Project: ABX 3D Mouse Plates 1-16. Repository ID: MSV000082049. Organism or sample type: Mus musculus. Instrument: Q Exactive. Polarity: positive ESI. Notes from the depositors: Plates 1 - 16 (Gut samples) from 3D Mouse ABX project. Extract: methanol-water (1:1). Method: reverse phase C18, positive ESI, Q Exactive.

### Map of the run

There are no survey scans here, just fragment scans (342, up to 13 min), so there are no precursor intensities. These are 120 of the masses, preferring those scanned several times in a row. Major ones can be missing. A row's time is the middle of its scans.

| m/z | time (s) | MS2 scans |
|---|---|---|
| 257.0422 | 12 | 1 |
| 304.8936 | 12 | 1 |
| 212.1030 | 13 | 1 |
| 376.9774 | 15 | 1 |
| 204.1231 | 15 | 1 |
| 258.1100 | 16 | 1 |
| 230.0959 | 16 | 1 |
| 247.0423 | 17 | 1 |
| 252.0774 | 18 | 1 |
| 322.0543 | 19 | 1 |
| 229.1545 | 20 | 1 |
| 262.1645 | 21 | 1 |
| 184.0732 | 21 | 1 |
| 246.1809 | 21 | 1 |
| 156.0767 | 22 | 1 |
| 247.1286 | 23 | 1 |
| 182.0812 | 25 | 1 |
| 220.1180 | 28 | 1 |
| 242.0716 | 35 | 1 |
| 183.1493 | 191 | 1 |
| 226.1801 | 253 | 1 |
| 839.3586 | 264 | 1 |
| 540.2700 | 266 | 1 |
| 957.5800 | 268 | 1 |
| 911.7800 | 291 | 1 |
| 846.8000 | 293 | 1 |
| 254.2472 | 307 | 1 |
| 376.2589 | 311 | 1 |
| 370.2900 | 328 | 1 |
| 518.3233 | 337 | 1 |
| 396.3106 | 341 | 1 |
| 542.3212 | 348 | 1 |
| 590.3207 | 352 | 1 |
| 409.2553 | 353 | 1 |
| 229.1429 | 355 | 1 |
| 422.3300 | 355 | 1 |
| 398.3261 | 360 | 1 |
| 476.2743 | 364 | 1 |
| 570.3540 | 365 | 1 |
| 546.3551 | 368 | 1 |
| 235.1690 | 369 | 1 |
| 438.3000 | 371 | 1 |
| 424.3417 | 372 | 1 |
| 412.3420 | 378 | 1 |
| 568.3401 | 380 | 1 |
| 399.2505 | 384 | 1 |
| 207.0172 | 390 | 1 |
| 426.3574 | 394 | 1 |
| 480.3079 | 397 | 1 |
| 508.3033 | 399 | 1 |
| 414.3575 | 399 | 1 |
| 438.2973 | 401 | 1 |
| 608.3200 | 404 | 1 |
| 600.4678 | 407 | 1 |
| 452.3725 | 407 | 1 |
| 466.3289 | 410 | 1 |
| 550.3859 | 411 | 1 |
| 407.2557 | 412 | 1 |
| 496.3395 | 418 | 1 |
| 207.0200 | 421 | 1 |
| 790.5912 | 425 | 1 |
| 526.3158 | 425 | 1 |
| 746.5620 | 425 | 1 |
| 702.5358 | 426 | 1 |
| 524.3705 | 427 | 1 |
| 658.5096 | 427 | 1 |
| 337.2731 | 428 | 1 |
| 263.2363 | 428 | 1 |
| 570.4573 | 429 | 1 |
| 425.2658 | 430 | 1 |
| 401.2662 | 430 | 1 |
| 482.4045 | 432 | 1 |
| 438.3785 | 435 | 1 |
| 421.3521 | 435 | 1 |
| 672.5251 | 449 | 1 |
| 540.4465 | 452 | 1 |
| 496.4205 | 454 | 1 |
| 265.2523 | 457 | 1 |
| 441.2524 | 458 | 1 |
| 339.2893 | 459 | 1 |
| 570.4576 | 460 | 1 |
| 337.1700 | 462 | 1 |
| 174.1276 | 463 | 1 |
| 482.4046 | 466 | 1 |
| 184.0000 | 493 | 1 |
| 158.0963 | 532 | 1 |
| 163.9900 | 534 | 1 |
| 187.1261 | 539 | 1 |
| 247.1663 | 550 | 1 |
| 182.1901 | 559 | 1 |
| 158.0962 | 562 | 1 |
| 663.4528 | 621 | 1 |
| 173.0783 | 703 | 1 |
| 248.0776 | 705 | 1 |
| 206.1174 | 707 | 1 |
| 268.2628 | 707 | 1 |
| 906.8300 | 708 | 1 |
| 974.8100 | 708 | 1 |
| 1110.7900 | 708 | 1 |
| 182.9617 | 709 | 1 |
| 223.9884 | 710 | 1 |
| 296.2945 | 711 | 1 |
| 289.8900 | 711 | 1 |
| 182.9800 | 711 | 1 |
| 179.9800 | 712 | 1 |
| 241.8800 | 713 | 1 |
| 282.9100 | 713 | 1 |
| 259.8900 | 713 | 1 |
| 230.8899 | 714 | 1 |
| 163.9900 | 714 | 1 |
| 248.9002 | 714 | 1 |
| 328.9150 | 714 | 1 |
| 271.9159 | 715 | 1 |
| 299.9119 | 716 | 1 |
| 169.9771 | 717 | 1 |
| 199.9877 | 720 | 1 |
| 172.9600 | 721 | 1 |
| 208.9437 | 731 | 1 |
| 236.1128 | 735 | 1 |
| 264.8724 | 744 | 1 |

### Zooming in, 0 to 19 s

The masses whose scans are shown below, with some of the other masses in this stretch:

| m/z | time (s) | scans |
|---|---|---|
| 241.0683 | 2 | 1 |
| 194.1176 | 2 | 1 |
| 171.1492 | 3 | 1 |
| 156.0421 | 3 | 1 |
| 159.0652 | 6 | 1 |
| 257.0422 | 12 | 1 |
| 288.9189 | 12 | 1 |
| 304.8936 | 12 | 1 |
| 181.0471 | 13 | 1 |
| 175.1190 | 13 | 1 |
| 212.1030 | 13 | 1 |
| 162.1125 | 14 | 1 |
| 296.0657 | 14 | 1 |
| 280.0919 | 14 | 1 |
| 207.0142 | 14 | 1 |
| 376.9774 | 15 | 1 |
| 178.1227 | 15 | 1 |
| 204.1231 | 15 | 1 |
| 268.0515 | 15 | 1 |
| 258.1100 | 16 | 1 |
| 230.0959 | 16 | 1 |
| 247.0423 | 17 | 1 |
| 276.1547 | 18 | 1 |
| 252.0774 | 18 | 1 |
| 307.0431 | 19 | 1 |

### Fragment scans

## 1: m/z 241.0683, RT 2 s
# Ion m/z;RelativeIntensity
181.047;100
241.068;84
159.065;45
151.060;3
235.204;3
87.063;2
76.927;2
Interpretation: Tentatively triacetin, CC(=O)OCC(COC(C)=O)OC(C)=O (C9H14O6, [M+Na]+). Confidence 0.55.
Structure candidates for C9H14O6 [M+Na]+, most likely first: triacetin, CC(=O)OCC(COC(C)=O)OC(C)=O (0.55) | dimethyl 3-acetyloxypentanedioate, COC(=O)CC(CC(=O)OC)OC(C)=O (0.09) | something else (0.36)
Annotated peaks: m/z 241.068 C9H14NaO6+ (precursor) | m/z 181.047 C7H10NaO4+ | m/z 159.065 C7H11O4+

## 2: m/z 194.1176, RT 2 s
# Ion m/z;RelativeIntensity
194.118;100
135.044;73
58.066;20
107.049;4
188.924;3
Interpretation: Tentatively (4-carboxyphenyl)methyl-trimethylazanium, C[N+](C)(C)Cc1ccc(C(=O)O)cc1 (C11H16NO2, [M]+). Confidence 0.58.
Structure candidates for C11H16NO2 [M]+, most likely first: (4-carboxyphenyl)methyl-trimethylazanium, C[N+](C)(C)Cc1ccc(C(=O)O)cc1 (0.58) | (3-carboxyphenyl)methyl-trimethylazanium, C[N+](C)(C)Cc1cccc(C(=O)O)c1 (0.06) | something else (0.36)
Annotated peaks: m/z 194.118 C11H16NO2+ (precursor) | m/z 135.044 C8H7O2+ | m/z 107.049 C7H7O+ | m/z 58.066 C3H8N+

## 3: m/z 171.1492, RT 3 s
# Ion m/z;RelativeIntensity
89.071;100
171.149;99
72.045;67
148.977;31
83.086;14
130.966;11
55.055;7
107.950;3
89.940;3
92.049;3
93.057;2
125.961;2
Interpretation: Tentatively 3-Cyclohexyl-1,1-dimethylurea, CN(C)C(=O)NC1CCCCC1 (C9H18N2O, [M+H]+). Confidence 0.58.
Structure candidates for C9H18N2O [M+H]+, most likely first: 3-Cyclohexyl-1,1-dimethylurea, CN(C)C(=O)NC1CCCCC1 (0.58) | something else (0.42)
Annotated peaks: m/z 171.149 C9H19N2O+ (precursor) | m/z 89.071 C3H9N2O+ | m/z 83.086 C6H11+ | m/z 72.045 C3H6NO+ | m/z 55.055 C4H7+

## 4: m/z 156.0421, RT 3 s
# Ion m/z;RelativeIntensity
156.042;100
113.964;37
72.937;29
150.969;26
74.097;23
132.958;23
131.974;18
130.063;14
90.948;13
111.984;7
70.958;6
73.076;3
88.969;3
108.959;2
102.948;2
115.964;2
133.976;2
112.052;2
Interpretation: Likely inorganic or metal-containing ion. A better scan would help confirm this. Confidence 0.78.

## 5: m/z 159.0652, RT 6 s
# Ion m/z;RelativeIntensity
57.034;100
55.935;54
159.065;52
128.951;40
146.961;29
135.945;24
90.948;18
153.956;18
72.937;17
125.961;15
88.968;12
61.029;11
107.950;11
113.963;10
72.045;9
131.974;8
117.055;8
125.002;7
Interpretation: Best ion formula, uncertain: C7H11O4+. May be an in-source fragment.

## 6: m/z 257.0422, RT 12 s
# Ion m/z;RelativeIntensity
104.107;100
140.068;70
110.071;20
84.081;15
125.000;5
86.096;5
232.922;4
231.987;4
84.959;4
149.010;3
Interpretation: Small ions: 110.071 C5H8N3+. Often a marker: 110.071 (histidine immonium); isomers are possible.

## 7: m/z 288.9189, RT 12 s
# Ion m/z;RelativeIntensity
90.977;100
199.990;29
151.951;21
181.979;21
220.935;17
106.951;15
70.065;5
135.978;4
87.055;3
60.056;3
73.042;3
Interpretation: Likely inorganic or metal-containing ion. Confidence 0.80.

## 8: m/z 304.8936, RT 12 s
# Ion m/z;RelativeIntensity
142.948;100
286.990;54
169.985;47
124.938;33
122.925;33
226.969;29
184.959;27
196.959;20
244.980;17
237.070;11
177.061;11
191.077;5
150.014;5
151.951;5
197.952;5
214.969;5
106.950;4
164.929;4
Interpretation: Likely inorganic or metal-containing ion. Confidence 0.80.

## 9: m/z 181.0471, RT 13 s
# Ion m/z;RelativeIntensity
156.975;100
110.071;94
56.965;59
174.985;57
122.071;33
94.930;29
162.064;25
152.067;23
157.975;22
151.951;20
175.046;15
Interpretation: Likely inorganic or metal-containing ion. Confidence 0.80.

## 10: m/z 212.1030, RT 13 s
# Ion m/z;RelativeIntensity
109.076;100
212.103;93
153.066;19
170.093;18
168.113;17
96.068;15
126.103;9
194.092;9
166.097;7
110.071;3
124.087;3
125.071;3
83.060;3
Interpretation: Likely N-Acetyl-3-methylhistidine, CC(=O)NC(Cc1cncn1C)C(=O)O (C9H13N3O3, [M+H]+). Confidence 0.71. Likely class: Carboxylic acids and derivatives.
Structure candidates for C9H13N3O3 [M+H]+, most likely first: N-Acetyl-3-methylhistidine, CC(=O)NC(Cc1cncn1C)C(=O)O (0.71) | N-Acetyl-1-methyl-histidine, CC(=O)NC(Cc1cn(C)cn1)C(=O)O (0.07) | something else (0.22)
Annotated peaks: m/z 212.103 C9H14N3O3+ (precursor) | m/z 194.092 C9H12N3O2+ | m/z 170.093 C7H12N3O2+ | m/z 168.113 C8H14N3O+ | m/z 166.097 C8H12N3O+ | m/z 153.066 C7H9N2O2+ (*C(Cc1cncn1C)C(=O)O) | m/z 126.103 C6H12N3+ | m/z 109.076 C6H9N2+

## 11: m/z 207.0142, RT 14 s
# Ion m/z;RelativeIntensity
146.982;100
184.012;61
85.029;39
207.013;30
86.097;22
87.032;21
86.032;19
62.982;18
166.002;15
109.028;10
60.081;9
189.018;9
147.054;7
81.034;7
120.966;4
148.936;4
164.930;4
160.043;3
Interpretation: Best ion formula, uncertain: C5H9KN2NaO3+. This ion alone may not settle the call. Confidence 0.88.
Annotated peaks: m/z 207.013 C5H9KN2NaO3+ (precursor) | m/z 146.982 C4H5KNaO2+ | m/z 85.029 C4H5O2+ | m/z 81.034 C5H5O+

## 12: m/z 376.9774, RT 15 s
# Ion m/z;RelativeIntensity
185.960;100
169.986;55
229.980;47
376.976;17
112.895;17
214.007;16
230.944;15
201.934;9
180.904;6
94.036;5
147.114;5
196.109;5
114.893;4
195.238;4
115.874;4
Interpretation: Likely inorganic or metal-containing ion. Confidence 0.80.

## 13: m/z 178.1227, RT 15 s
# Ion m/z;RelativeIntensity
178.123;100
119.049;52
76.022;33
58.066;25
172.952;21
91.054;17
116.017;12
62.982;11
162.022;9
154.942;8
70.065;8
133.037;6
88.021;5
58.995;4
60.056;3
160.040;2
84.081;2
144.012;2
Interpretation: C11H16NO+; most likely C11H16NO as [M]+. No structure assigned. A better scan would help confirm this. Confidence 0.71.
Structure candidates for C11H16NO [M]+, most likely first: trimethyl(phenacyl)azanium, C[N+](C)(C)CC(=O)c1ccccc1 (0.18) | (2-formylphenyl)methyl-trimethylazanium, C[N+](C)(C)Cc1ccccc1C=O (0.17) | (3-formylphenyl)methyl-trimethylazanium, C[N+](C)(C)Cc1cccc(C=O)c1 (0.07) | something else (0.58)
Annotated peaks: m/z 178.123 C11H16NO+ (precursor) | m/z 119.049 C8H7O+ | m/z 91.054 C7H7+ | m/z 84.081 C5H10N+ | m/z 70.065 C4H8N+ | m/z 58.066 C3H8N+

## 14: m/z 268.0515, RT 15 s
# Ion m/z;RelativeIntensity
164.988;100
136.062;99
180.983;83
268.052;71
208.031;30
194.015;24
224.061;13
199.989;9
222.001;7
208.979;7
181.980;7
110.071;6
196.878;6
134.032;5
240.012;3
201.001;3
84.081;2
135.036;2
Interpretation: Likely Ergothioneine, C[N+](C)(C)C(Cc1cnc([S-])[nH]1)C(=O)O (C9H15N3O2S, [M+K]+). This ion alone may not settle the call. Confidence 0.72.
Annotated peaks: m/z 268.052 C9H15KN3O2S+ (precursor) | m/z 224.061 C8H15KN3S+ | m/z 208.979 C6H6KN2O2S+ (*C(Cc1cnc([S-])[nH]1)C(=O)O) | m/z 208.031 C7H11KN3S+ | m/z 199.989 C4H7KN3O2S+ | m/z 194.015 C6H9KN3S+ | m/z 180.983 C5H6KN2OS+ | m/z 164.988 C5H6KN2S+ | m/z 110.071 C5H8N3+ histidine immonium

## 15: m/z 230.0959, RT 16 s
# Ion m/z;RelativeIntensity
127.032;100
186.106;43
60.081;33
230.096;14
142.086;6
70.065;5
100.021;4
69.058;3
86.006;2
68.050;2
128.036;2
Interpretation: Comes out with scan 14, and the two masses fit one molecule, C9H15N3O2S, as [M+K]+ there and [M+H]+ here. C9H15N3O2S, seen as [M+H]+. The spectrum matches Ergothioneine, C[N+](C)(C)C(Cc1c[nH]c(=S)[nH]1)C(=O)[O-] (MSI level 2). Belongs to Organic acids and derivatives / Carboxylic acids and derivatives.
Annotated peaks: m/z 230.096 C9H16N3O2S+ (precursor) | m/z 186.106 C8H16N3S+ | m/z 127.032 C5H7N2S+ | m/z 100.021 C4H6NS+ | m/z 86.006 C3H4NS+ | m/z 68.050 C4H6N+ | m/z 60.081 C3H10N+ protonated trimethylamine

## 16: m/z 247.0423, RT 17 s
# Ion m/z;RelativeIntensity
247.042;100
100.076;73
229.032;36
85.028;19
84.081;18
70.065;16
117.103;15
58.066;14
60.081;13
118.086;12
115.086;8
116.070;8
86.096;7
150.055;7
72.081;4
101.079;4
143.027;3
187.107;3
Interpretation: Mass differences fit H2O to 229.032. Small ions: 85.028 C4H5O2+. Often a marker: 85.028 (the acylcarnitine marker); isomers are possible. Formula candidates: C5H15N2O5S2+, score 0.23.

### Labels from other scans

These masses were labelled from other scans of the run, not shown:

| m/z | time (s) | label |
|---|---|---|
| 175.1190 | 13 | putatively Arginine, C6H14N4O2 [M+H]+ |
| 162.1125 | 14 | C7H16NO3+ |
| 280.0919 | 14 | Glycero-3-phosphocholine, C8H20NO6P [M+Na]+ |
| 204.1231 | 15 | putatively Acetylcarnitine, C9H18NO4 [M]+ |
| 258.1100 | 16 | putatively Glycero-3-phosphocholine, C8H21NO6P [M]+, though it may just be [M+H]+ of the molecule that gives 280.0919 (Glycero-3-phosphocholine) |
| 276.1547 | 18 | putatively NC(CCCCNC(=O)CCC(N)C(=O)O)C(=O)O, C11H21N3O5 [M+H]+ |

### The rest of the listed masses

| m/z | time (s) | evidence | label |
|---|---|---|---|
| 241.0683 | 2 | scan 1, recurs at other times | tentatively triacetin, C9H14O6 [M+Na]+ (perhaps background, or a peak's tail) |
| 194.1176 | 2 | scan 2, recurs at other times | tentatively (4-carboxyphenyl)methyl-trimethylazanium, C11H16NO2 [M]+, usually a lab contaminant (perhaps background, or a peak's tail) |
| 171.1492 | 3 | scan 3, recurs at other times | tentatively 3-Cyclohexyl-1,1-dimethylurea, C9H18N2O [M+H]+ (perhaps background, or a peak's tail) |
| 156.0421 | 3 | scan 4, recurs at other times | probably an inorganic or metal-containing ion (perhaps background, or a peak's tail) |
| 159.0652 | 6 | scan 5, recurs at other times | tentatively C7H11O4+ (perhaps background, or a peak's tail) |
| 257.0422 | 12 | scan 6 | unknown |
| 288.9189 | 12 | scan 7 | probably an inorganic or metal-containing ion |
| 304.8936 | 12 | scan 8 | probably an inorganic or metal-containing ion |
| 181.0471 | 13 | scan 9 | probably an inorganic or metal-containing ion |
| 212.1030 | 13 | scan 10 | likely N-Acetyl-3-methylhistidine, C9H13N3O3 [M+H]+ |
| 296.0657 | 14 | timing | probably [M+K]+ of the molecule that gives 280.0919 (Glycero-3-phosphocholine) |
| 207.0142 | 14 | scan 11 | tentatively C5H9KN2NaO3+ |
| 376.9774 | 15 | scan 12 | probably an inorganic or metal-containing ion |
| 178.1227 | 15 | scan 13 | probably C11H16NO [M]+ |
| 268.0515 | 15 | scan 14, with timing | probably [M+K]+ of the molecule that gives 230.0959 (putatively Ergothioneine) |
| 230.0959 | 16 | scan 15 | putatively Ergothioneine, C9H15N3O2S [M+H]+ |
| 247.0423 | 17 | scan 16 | unknown |
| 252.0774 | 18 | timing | probably [M+Na]+ of the molecule that gives 230.0959 (putatively Ergothioneine) |
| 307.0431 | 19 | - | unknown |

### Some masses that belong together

- At 14 s, 2 masses probably come from one molecule, Glycero-3-phosphocholine (C8H20NO6P): 280.0919 [M+Na]+ and 296.0657 [M+K]+.
- At 16 s, 3 masses probably come from one molecule, putatively Ergothioneine (C9H15N3O2S): 230.0959 [M+H]+, 252.0774 [M+Na]+ and 268.0515 [M+K]+.